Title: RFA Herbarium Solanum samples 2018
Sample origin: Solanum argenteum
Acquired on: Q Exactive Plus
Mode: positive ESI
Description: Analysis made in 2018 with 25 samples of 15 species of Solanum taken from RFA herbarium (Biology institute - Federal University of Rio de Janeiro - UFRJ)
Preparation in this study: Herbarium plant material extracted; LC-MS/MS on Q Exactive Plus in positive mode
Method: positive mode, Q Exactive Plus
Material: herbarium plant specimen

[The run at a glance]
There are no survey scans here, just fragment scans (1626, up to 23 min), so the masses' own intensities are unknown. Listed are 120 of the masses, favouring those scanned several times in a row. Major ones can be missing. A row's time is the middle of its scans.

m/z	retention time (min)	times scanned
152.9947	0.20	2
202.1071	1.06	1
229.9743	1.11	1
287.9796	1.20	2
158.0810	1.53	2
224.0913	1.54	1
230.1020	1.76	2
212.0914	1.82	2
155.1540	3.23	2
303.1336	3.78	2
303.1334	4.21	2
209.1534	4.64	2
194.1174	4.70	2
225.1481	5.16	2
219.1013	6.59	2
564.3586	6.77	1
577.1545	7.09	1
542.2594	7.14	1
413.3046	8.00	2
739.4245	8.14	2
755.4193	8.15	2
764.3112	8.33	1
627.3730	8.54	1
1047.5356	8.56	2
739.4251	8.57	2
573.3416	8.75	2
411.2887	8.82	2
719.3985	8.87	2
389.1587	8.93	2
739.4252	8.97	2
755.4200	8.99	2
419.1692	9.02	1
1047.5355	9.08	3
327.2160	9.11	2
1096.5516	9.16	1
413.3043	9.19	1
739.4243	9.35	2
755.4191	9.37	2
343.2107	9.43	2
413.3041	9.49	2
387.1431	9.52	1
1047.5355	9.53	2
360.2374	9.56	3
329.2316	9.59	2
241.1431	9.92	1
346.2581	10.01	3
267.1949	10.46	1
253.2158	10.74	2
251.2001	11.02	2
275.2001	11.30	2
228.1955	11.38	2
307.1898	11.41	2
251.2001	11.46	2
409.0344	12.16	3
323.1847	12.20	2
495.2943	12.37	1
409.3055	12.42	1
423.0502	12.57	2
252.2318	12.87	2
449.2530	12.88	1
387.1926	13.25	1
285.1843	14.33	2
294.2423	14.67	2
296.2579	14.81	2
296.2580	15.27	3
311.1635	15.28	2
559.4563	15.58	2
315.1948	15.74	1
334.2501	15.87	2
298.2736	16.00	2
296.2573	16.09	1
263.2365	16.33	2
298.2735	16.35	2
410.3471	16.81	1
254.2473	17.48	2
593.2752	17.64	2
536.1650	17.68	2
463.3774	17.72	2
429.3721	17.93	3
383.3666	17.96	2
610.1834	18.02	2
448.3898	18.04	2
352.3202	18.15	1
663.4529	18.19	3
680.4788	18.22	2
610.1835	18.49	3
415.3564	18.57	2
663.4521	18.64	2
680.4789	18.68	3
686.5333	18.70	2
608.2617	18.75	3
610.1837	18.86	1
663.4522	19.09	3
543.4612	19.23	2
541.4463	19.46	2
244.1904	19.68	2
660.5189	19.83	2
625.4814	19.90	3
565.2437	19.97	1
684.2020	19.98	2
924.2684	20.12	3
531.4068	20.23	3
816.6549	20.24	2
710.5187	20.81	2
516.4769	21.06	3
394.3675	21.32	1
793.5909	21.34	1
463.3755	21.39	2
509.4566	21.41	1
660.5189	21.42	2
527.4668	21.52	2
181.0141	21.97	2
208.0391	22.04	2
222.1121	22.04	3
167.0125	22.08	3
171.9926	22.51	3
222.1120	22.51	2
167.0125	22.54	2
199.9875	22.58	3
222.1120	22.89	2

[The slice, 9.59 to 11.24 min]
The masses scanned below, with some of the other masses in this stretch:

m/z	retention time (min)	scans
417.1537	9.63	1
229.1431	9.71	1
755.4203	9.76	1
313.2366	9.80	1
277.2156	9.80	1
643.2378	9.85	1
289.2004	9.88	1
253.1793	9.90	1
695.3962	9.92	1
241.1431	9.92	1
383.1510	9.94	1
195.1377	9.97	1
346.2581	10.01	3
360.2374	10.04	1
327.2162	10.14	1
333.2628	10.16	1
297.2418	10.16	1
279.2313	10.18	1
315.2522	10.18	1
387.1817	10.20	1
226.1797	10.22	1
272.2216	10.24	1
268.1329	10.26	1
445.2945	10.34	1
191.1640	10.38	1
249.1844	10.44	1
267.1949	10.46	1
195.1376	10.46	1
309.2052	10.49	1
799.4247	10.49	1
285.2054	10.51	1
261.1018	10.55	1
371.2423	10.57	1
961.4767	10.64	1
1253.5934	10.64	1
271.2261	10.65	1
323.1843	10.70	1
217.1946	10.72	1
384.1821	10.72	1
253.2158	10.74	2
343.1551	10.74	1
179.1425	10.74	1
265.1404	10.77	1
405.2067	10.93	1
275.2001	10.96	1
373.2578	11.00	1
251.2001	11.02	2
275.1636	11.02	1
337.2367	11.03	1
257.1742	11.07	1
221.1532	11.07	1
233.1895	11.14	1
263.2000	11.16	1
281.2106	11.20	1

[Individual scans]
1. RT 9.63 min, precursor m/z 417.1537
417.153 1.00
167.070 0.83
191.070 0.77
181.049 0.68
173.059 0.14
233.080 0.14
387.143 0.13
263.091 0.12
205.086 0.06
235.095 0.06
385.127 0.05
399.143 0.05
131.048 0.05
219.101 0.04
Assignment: The ion is C22H25O8+. Likely class: Furanoid lignans.
Fragment ions: 131.048: C9H7O+ | 167.070: C9H11O3+ | 173.059: C11H9O2+ | 181.049: C9H9O4+ | 191.070: C11H11O3+ | 205.086: C12H13O3+ | 219.101: C13H15O3+ | 233.080: C13H13O4+ | 263.091: C14H15O5+ | 385.127: C21H21O7+ | 387.143: C21H23O7+ | 399.143: C22H23O7+ | 417.153: C22H25O8+ (precursor)

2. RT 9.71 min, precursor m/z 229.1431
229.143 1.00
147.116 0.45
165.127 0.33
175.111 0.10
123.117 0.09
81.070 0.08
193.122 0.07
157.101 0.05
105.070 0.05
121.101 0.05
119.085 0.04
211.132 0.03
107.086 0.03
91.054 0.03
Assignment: [M+H]+ of C12H20O4. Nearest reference: FA 12:2;O2; the fit is partial. Class: fatty acid.
Fragment ions: 81.070: C6H9+ | 91.054: C7H7+ | 105.070: C8H9+ | 107.086: C8H11+ | 119.085: C9H11+ | 121.101: C9H13+ | 123.117: C9H15+ | 147.116: C11H15+ | 157.101: C12H13+ | 165.127: C11H17O+ | 175.111: C12H15O+ | 193.122: C12H17O2+ | 229.143: C12H21O4+ (precursor)

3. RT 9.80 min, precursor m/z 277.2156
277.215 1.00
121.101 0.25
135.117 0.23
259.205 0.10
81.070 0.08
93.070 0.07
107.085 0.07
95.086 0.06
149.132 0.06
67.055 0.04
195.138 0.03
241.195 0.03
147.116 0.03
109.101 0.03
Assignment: The ion is C18H29O2+. Likely class: Fatty Acyls.
Fragment ions: 67.055: C5H7+ | 81.070: C6H9+ | 93.070: C7H9+ | 95.086: C7H11+ | 107.085: C8H11+ | 109.101: C8H13+ | 121.101: C9H13+ | 135.117: C10H15+ | 147.116: C11H15+ | 149.132: C11H17+ | 195.138: C12H19O2+ | 241.195: C18H25+ | 259.205: C18H27O+ | 277.215: C18H29O2+ (precursor)

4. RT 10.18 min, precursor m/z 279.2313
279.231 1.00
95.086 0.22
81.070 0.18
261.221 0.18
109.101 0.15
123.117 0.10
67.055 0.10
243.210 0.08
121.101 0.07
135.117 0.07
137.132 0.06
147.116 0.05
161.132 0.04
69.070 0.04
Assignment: The ion is C18H31O2+. Likely class: Fatty Acyls.
Fragment ions: 67.055: C5H7+ | 69.070: C5H9+ | 81.070: C6H9+ | 95.086: C7H11+ | 109.101: C8H13+ | 121.101: C9H13+ | 123.117: C9H15+ | 135.117: C10H15+ | 137.132: C10H17+ | 147.116: C11H15+ | 161.132: C12H17+ | 243.210: C18H27+ | 261.221: C18H29O+ | 279.231: C18H31O2+ (precursor)

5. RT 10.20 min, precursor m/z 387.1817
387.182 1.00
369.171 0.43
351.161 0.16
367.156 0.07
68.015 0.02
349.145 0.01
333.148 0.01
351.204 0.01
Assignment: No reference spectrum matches. Tentative formulas, best first: C20H24FN4O3+ 0.88. Top candidate: [M+H]+ of C20H23FN4O3. Under C20H24FN4O3+: fragments: 369.171 C20H22FN4O2+, 351.161 C20H20FN4O+. Losses from the precursor: H2O to 369.171, 2 H2O to 351.161.

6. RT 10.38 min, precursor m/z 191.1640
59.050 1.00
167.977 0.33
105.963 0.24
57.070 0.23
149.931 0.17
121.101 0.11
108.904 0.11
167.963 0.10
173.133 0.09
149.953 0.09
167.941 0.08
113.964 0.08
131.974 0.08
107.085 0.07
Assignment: C10H23O3+; most likely C10H22O3 as [M+H]+. No structure assigned.
Fragment ions: 57.070: C4H9+ | 59.050: C3H7O+ | 107.085: C8H11+ | 121.101: C9H13+

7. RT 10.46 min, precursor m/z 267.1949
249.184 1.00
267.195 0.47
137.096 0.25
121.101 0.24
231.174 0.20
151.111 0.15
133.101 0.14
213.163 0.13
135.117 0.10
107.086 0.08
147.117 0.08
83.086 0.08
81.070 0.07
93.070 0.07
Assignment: Level 3: related to FA 18:2;O, with -C2H6 (-30.0470 Da). Formula C16H26O3, [M+H]+. Treat the relationship as a lead only.
Fragment ions: 81.070: C6H9+ | 83.086: C6H11+ | 93.070: C7H9+ | 107.086: C8H11+ | 121.101: C9H13+ | 133.101: C10H13+ | 135.117: C10H15+ | 137.096: C9H13O+ | 147.117: C11H15+ | 151.111: C10H15O+ | 213.163: C16H21+ | 231.174: C16H23O+ | 249.184: C16H25O2+ | 267.195: C16H27O3+ (precursor)

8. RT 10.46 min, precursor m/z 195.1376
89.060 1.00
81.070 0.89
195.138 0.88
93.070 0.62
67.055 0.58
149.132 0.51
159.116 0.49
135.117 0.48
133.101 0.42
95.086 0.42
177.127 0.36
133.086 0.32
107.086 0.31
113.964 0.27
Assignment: The ion is C12H19O2+.
Fragment ions: 67.055: C5H7+ | 81.070: C6H9+ | 93.070: C7H9+ | 95.086: C7H11+ | 107.086: C8H11+ | 133.101: C10H13+ | 135.117: C10H15+ | 149.132: C11H17+ | 159.116: C12H15+ | 177.127: C12H17O+ | 195.138: C12H19O2+ (precursor)

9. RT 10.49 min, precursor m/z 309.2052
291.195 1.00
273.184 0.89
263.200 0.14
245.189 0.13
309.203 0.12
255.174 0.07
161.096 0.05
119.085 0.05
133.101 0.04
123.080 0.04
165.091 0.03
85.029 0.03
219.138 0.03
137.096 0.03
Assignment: The ion is C18H29O4+.
Fragment ions: 119.085: C9H11+ | 161.096: C11H13O+ | 245.189: C17H25O+ | 255.174: C18H23O+ | 263.200: C17H27O2+ | 273.184: C18H25O2+ | 291.195: C18H27O3+ | 309.203: C18H29O4+ (precursor)

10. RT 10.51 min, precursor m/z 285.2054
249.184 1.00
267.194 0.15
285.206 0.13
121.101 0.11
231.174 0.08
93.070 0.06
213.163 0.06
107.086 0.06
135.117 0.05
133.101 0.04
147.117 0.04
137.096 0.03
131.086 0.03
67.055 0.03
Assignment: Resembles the [M+H-H2O]+ spectrum of FA 18:2;O3 (m/z 311.2217); the precursor differs by -C2H2. That gives C16H29O4+. The link is tentative.
Fragment ions: 67.055: C5H7+ | 93.070: C7H9+ | 107.086: C8H11+ | 121.101: C9H13+ | 131.086: C10H11+ | 133.101: C10H13+ | 135.117: C10H15+ | 137.096: C9H13O+ | 147.117: C11H15+ | 213.163: C16H21+ | 231.174: C16H23O+ | 249.184: C16H25O2+ | 267.194: C16H27O3+ | 285.206: C16H29O4+ (precursor)

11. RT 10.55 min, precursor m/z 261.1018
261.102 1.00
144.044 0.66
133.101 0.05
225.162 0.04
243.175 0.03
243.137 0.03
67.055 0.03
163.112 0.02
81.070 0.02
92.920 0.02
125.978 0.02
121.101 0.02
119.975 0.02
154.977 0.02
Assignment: C17H13N2O+; most likely C17H12N2O as [M+H]+. No structure assigned.
Ranked candidates for C17H12N2O [M+H]+: 1H-indol-2-yl(1H-indol-3-yl)methanone, O=C(c1cc2ccccc2[nH]1)c1c[nH]c2ccccc12: 0.10 | bis(1H-indol-2-yl)methanone, O=C(c1cc2ccccc2[nH]1)c1cc2ccccc2[nH]1: 0.07 | bis(1H-indol-3-yl)methanone, O=C(c1c[nH]c2ccccc12)c1c[nH]c2ccccc12: 0.04 | something else: 0.79
Fragment ions: 144.044: C9H6NO+ | 261.102: C17H13N2O+ (precursor)

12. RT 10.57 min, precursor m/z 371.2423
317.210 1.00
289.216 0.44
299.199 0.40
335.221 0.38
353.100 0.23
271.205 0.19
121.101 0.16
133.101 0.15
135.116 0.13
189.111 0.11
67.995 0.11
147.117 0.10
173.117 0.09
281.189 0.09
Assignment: C20H35O6+; most likely C20H34O6 as [M+H]+. No structure assigned.
Ranked candidates for C20H34O6 [M+H]+: 20-hydroxy prostaglandin E1, O=C(O)CCCCCCC1C(=O)CC(O)C1C=CC(O)CCCCCO: 0.08 | 19-hydroxyprostaglandin H1, CC(O)CCCC(O)C=CC1C2CC(OO2)C1CCCCCCC(=O)O: 0.06 | 19R-Hydroxy-PGE1, CC(O)CCCC(O)C=CC1C(O)CC(=O)C1CCCCCCC(=O)O: 0.04 | something else: 0.82
Fragment ions: 121.101: C9H13+ | 133.101: C10H13+ | 135.116: C10H15+ | 147.117: C11H15+ | 173.117: C9H17O3+ | 189.111: C9H17O4+ | 271.205: C19H27O+ | 281.189: C20H25O+ | 289.216: C19H29O2+ | 299.199: C20H27O2+ | 317.210: C20H29O3+ | 335.221: C20H31O4+

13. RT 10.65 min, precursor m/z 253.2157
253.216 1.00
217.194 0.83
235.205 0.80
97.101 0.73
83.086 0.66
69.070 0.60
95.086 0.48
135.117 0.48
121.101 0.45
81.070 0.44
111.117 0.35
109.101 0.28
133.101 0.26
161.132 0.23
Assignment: The ion is C16H29O2+. Likely class: Fatty Acyls.
Fragment ions: 69.070: C5H9+ | 81.070: C6H9+ | 83.086: C6H11+ | 95.086: C7H11+ | 97.101: C7H13+ | 109.101: C8H13+ | 111.117: C8H15+ | 121.101: C9H13+ | 133.101: C10H13+ | 135.117: C10H15+ | 217.194: C16H25+ | 235.205: C16H27O+ | 253.216: C16H29O2+ (precursor)

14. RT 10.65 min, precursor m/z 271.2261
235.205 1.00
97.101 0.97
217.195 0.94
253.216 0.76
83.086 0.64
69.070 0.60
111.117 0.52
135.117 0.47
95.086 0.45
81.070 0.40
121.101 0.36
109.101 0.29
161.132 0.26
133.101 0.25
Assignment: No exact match. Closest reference: 16-hydroxypalmitic acid, O=C(O)CCCCCCCCCCCCCCCO ([M+H]+ 273.2424), shifted by -2.0157 (-H2). Ion C16H31O3+, neutral C16H30O3. Reads as two fewer hydrogens (one more ring or double bond). The link is tentative.
Fragment ions: 69.070: C5H9+ | 81.070: C6H9+ | 83.086: C6H11+ | 95.086: C7H11+ | 97.101: C7H13+ | 109.101: C8H13+ | 111.117: C8H15+ | 121.101: C9H13+ | 133.101: C10H13+ | 135.117: C10H15+ | 217.195: C16H25+ | 235.205: C16H27O+ | 253.216: C16H29O2+

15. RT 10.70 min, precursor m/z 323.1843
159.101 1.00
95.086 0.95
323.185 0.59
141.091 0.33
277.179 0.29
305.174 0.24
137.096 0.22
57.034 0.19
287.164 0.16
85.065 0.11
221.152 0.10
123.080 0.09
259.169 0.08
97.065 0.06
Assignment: C18H27O5+ fits the precursor's mass; [M+H]+ of C18H26O5. Structure not assigned.
Fragment ions: 57.034: C3H5O+ | 85.065: C5H9O+ | 95.086: C7H11+ | 97.065: C6H9O+ | 123.080: C8H11O+ | 137.096: C9H13O+ | 141.091: C8H13O2+ | 159.101: C8H15O3+ | 259.169: C17H23O2+ | 277.179: C17H25O3+ | 287.164: C18H23O3+ | 305.174: C18H25O4+ | 323.185: C18H27O5+ (precursor)

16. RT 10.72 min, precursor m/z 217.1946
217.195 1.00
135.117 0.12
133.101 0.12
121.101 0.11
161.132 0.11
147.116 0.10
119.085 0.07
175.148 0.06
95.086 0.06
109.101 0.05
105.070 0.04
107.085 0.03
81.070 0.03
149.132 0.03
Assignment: The ion is C16H25+.
Fragment ions: 81.070: C6H9+ | 95.086: C7H11+ | 105.070: C8H9+ | 107.085: C8H11+ | 109.101: C8H13+ | 119.085: C9H11+ | 121.101: C9H13+ | 133.101: C10H13+ | 135.117: C10H15+ | 147.116: C11H15+ | 149.132: C11H17+ | 161.132: C12H17+ | 175.148: C13H19+ | 217.195: C16H25+ (precursor)

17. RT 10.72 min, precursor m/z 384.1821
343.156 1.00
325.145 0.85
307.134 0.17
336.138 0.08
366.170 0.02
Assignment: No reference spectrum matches. No confident formula.

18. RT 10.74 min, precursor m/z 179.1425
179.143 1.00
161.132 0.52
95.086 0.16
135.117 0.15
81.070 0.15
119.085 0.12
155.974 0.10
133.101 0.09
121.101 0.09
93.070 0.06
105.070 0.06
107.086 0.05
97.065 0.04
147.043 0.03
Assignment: The ion is C12H19O+.
Fragment ions: 81.070: C6H9+ | 93.070: C7H9+ | 95.086: C7H11+ | 97.065: C6H9O+ | 105.070: C8H9+ | 107.086: C8H11+ | 119.085: C9H11+ | 121.101: C9H13+ | 133.101: C10H13+ | 135.117: C10H15+ | 161.132: C12H17+ | 179.143: C12H19O+ (precursor)

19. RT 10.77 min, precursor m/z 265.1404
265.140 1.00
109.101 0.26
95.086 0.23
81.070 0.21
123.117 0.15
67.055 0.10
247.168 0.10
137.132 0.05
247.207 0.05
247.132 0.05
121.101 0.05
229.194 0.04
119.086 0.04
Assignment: C13H22NaO4+; most likely C13H22O4 as [M+Na]+. No structure assigned. Another ion of the same compound would help confirm this.
Fragment ions: 67.055: C5H7+ | 81.070: C6H9+ | 95.086: C7H11+ | 109.101: C8H13+ | 119.086: C9H11+ | 121.101: C9H13+ | 123.117: C9H15+ | 137.132: C10H17+ | 265.140: C13H22NaO4+ (precursor)

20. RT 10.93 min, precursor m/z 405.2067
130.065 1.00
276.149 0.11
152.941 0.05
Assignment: C27H25N4+; most likely C27H24N4 as [M+H]+. No structure assigned.
Ranked candidates for C27H24N4 [M+H]+: c1cc(Nc2ccc3c(NCc4cccc5[nH]ccc45)cccc3n2)cc(C2CC2)c1: 0.12 | c1ccc2c(c1)CC(Nc1ccc3c(NCc4cccc5[nH]ccc45)cccc3n1)C2: 0.06 | something else: 0.82
Fragment ions: 130.065: C9H8N+ | 276.149: C18H18N3+

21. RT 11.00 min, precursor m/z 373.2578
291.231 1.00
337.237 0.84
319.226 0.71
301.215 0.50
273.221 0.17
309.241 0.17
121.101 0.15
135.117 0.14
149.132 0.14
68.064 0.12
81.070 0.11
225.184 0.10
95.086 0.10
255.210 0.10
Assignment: A weak lead: FA 20:2;O4, C20H36O6, [M+H]+.
Fragment ions: 81.070: C6H9+ | 95.086: C7H11+ | 121.101: C9H13+ | 135.117: C10H15+ | 149.132: C11H17+ | 225.184: C14H25O2+ | 255.210: C19H27+ | 273.221: C19H29O+ | 291.231: C19H31O2+ | 301.215: C20H29O2+ | 319.226: C20H31O3+ | 337.237: C20H33O4+

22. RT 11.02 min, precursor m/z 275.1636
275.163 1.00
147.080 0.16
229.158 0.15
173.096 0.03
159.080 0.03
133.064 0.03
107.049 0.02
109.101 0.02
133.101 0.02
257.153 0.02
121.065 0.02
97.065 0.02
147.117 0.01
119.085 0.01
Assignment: [M+H]+ of C17H22O3; best candidate, uncertain: Podocarpic acid, CC1(C(=O)O)CCCC2(C)c3cc(O)ccc3CCC12. Likely class: Prenol lipids.
Ranked candidates for C17H22O3 [M+H]+: Podocarpic acid, CC1(C(=O)O)CCCC2(C)c3cc(O)ccc3CCC12: 0.63 | 13-Hydroxy-8,11,13-podocarpatrien-18-oic acid, CC1(C(=O)O)CCCC2(C)c3ccc(O)cc3CCC12: 0.09 | CC12CCC(=O)C=C1CCC1C2=CCCC1(C)C(=O)O: 0.07 | something else: 0.21
Fragment ions: 97.065: C6H9O+ | 107.049: C7H7O+ | 109.101: C8H13+ | 119.085: C9H11+ | 121.065: C8H9O+ | 133.064: C9H9O+ | 133.101: C10H13+ | 147.080: C10H11O+ | 147.117: C11H15+ | 159.080: C11H11O+ | 173.096: C12H13O+ | 229.158: C16H21O+ | 257.153: C17H21O2+ | 275.163: C17H23O3+ (precursor)

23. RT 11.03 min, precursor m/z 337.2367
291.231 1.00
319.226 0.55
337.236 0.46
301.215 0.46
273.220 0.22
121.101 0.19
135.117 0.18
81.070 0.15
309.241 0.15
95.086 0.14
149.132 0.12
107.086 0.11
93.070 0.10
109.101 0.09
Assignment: Appears at about the same time as scan 21, and together they fit one molecule, C20H36O6, as [M+H]+ there and [M+H-2H2O]+ here. The ion is then C20H33O4+.
Fragment ions: 81.070: C6H9+ | 93.070: C7H9+ | 95.086: C7H11+ | 107.086: C8H11+ | 109.101: C8H13+ | 121.101: C9H13+ | 135.117: C10H15+ | 149.132: C11H17+ | 273.220: C19H29O+ | 291.231: C19H31O2+ | 301.215: C20H29O2+ | 309.241: C19H33O3+ | 319.226: C20H31O3+ | 337.236: C20H33O4+ (precursor)

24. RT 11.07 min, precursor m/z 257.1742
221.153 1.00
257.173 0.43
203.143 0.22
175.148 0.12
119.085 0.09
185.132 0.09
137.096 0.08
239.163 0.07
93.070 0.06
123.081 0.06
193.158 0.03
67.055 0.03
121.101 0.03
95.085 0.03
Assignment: The ion is C14H25O4+.
Fragment ions: 93.070: C7H9+ | 119.085: C9H11+ | 123.081: C8H11O+ | 137.096: C9H13O+ | 175.148: C13H19+ | 185.132: C14H17+ | 203.143: C14H19O+ | 221.153: C14H21O2+ | 257.173: C14H25O4+ (precursor)

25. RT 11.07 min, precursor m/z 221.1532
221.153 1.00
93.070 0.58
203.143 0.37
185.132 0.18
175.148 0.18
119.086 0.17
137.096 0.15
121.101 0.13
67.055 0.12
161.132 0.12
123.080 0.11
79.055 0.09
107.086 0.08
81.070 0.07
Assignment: The ion is C14H21O2+.
Fragment ions: 67.055: C5H7+ | 79.055: C6H7+ | 81.070: C6H9+ | 93.070: C7H9+ | 107.086: C8H11+ | 119.086: C9H11+ | 121.101: C9H13+ | 123.080: C8H11O+ | 137.096: C9H13O+ | 161.132: C12H17+ | 175.148: C13H19+ | 185.132: C14H17+ | 203.143: C14H19O+ | 221.153: C14H21O2+ (precursor)

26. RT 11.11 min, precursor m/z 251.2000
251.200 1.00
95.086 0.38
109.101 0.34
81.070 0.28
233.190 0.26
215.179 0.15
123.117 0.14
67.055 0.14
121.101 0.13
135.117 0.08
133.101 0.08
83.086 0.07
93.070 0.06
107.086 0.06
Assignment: The ion is C16H27O2+. Likely class: Fatty Acyls.
Fragment ions: 67.055: C5H7+ | 81.070: C6H9+ | 83.086: C6H11+ | 93.070: C7H9+ | 95.086: C7H11+ | 107.086: C8H11+ | 109.101: C8H13+ | 121.101: C9H13+ | 123.117: C9H15+ | 133.101: C10H13+ | 135.117: C10H15+ | 215.179: C16H23+ | 233.190: C16H25O+ | 251.200: C16H27O2+ (precursor)

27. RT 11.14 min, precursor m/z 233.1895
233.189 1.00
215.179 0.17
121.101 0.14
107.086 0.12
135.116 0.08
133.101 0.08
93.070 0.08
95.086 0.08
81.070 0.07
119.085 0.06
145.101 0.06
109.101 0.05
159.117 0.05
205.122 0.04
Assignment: The ion is C16H25O+.
Fragment ions: 81.070: C6H9+ | 93.070: C7H9+ | 95.086: C7H11+ | 107.086: C8H11+ | 109.101: C8H13+ | 119.085: C9H11+ | 121.101: C9H13+ | 133.101: C10H13+ | 135.116: C10H15+ | 145.101: C11H13+ | 159.117: C12H15+ | 215.179: C16H23+ | 233.189: C16H25O+ (precursor)

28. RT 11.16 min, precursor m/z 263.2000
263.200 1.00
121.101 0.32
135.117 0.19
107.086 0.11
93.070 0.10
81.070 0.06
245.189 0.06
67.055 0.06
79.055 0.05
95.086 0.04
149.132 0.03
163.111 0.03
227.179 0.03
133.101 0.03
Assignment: The ion is C17H27O2+.
Fragment ions: 67.055: C5H7+ | 79.055: C6H7+ | 81.070: C6H9+ | 93.070: C7H9+ | 95.086: C7H11+ | 107.086: C8H11+ | 121.101: C9H13+ | 133.101: C10H13+ | 135.117: C10H15+ | 149.132: C11H17+ | 163.111: C11H15O+ | 227.179: C17H23+ | 245.189: C17H25O+ | 263.200: C17H27O2+ (precursor)

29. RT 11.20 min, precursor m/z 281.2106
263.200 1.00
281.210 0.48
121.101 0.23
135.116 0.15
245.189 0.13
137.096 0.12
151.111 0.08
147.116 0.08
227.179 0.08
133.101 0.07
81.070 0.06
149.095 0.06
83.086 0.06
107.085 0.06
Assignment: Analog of FA 18:2;O; mass difference -16.0313, -CH4. That gives C17H28O3 ([M+H]+). The formula is firmer than the structure.
Fragment ions: 81.070: C6H9+ | 83.086: C6H11+ | 107.085: C8H11+ | 121.101: C9H13+ | 133.101: C10H13+ | 135.116: C10H15+ | 137.096: C9H13O+ | 147.116: C11H15+ | 149.095: C10H13O+ | 151.111: C10H15O+ | 227.179: C17H23+ | 245.189: C17H25O+ | 263.200: C17H27O2+ | 281.210: C17H29O3+ (precursor)

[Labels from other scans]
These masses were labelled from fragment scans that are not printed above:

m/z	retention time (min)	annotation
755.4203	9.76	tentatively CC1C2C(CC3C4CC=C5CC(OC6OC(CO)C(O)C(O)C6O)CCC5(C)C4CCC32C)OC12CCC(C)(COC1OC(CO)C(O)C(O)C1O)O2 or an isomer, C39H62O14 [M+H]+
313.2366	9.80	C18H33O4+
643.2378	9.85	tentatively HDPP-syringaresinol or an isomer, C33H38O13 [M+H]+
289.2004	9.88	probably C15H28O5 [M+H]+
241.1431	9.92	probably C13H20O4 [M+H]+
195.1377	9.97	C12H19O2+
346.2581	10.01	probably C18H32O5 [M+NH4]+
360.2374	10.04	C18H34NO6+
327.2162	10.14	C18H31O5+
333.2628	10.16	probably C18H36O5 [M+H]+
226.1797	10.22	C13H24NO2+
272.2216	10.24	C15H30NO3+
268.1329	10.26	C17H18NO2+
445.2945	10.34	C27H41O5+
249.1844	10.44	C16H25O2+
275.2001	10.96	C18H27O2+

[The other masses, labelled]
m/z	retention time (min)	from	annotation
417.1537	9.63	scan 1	C22H25O8+
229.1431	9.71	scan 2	tentatively FA 12:2;O2 or an isomer, C12H20O4 [M+H]+
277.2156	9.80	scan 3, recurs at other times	C18H29O2+ (perhaps background, or a peak's tail)
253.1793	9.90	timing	probably [M+H-2H2O]+ of the molecule that gives 289.2004 (C15H28O5)
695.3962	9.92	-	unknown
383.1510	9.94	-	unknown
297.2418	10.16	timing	probably [M+H-2H2O]+ of the molecule that gives 333.2628 (C18H36O5)
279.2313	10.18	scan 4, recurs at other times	C18H31O2+ (perhaps background, or a peak's tail)
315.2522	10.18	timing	probably [M+H-H2O]+ of the molecule that gives 333.2628 (C18H36O5)
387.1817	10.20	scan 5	unknown
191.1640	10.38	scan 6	probably C10H22O3 [M+H]+
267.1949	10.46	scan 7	probably C16H26O3 [M+H]+
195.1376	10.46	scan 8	C12H19O2+
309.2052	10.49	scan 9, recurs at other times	C18H29O4+ (perhaps background, or a peak's tail)
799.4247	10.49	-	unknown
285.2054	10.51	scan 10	C16H29O4+
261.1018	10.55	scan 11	probably C17H12N2O [M+H]+
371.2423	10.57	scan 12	probably C20H34O6 [M+H]+
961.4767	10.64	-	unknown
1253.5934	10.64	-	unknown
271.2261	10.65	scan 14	probably C16H30O3 [M+H]+
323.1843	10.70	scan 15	probably C18H26O5 [M+H]+
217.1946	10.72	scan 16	C16H25+
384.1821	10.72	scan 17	unknown
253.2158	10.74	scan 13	C16H29O2+
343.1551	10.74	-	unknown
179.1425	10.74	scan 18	C12H19O+
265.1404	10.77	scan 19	probably C13H22O4 [M+Na]+
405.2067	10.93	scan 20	probably C27H24N4 [M+H]+
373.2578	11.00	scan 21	tentatively FA 20:2;O4, C20H36O6 [M+H]+
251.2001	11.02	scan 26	C16H27O2+
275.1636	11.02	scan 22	tentatively Podocarpic acid, C17H22O3 [M+H]+
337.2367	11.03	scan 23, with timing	probably [M+H-2H2O]+ of the molecule that gives 373.2578 (tentatively FA 20:2;O4)
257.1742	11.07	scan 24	C14H25O4+
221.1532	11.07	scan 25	C14H21O2+
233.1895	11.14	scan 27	C16H25O+
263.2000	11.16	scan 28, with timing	probably [M+H-H2O]+ of the molecule that gives 281.2106 (C17H28O3)
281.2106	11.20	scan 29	probably C17H28O3 [M+H]+

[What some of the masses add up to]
- At 9.88 min, 2 masses probably come from one molecule, C15H28O5: 289.2004 [M+H]+ and 253.1793 [M+H-2H2O]+.
- At 10.16 min, 3 masses probably come from one molecule, C18H36O5: 333.2628 [M+H]+, 315.2522 [M+H-H2O]+ and 297.2418 [M+H-2H2O]+.
- At 11.00 min, 2 masses probably come from one molecule, tentatively FA 20:2;O4 (C20H36O6): 373.2578 [M+H]+ and 337.2367 [M+H-2H2O]+.
- At 11.20 min, 2 masses probably come from one molecule, C17H28O3: 281.2106 [M+H]+ and 263.2000 [M+H-H2O]+.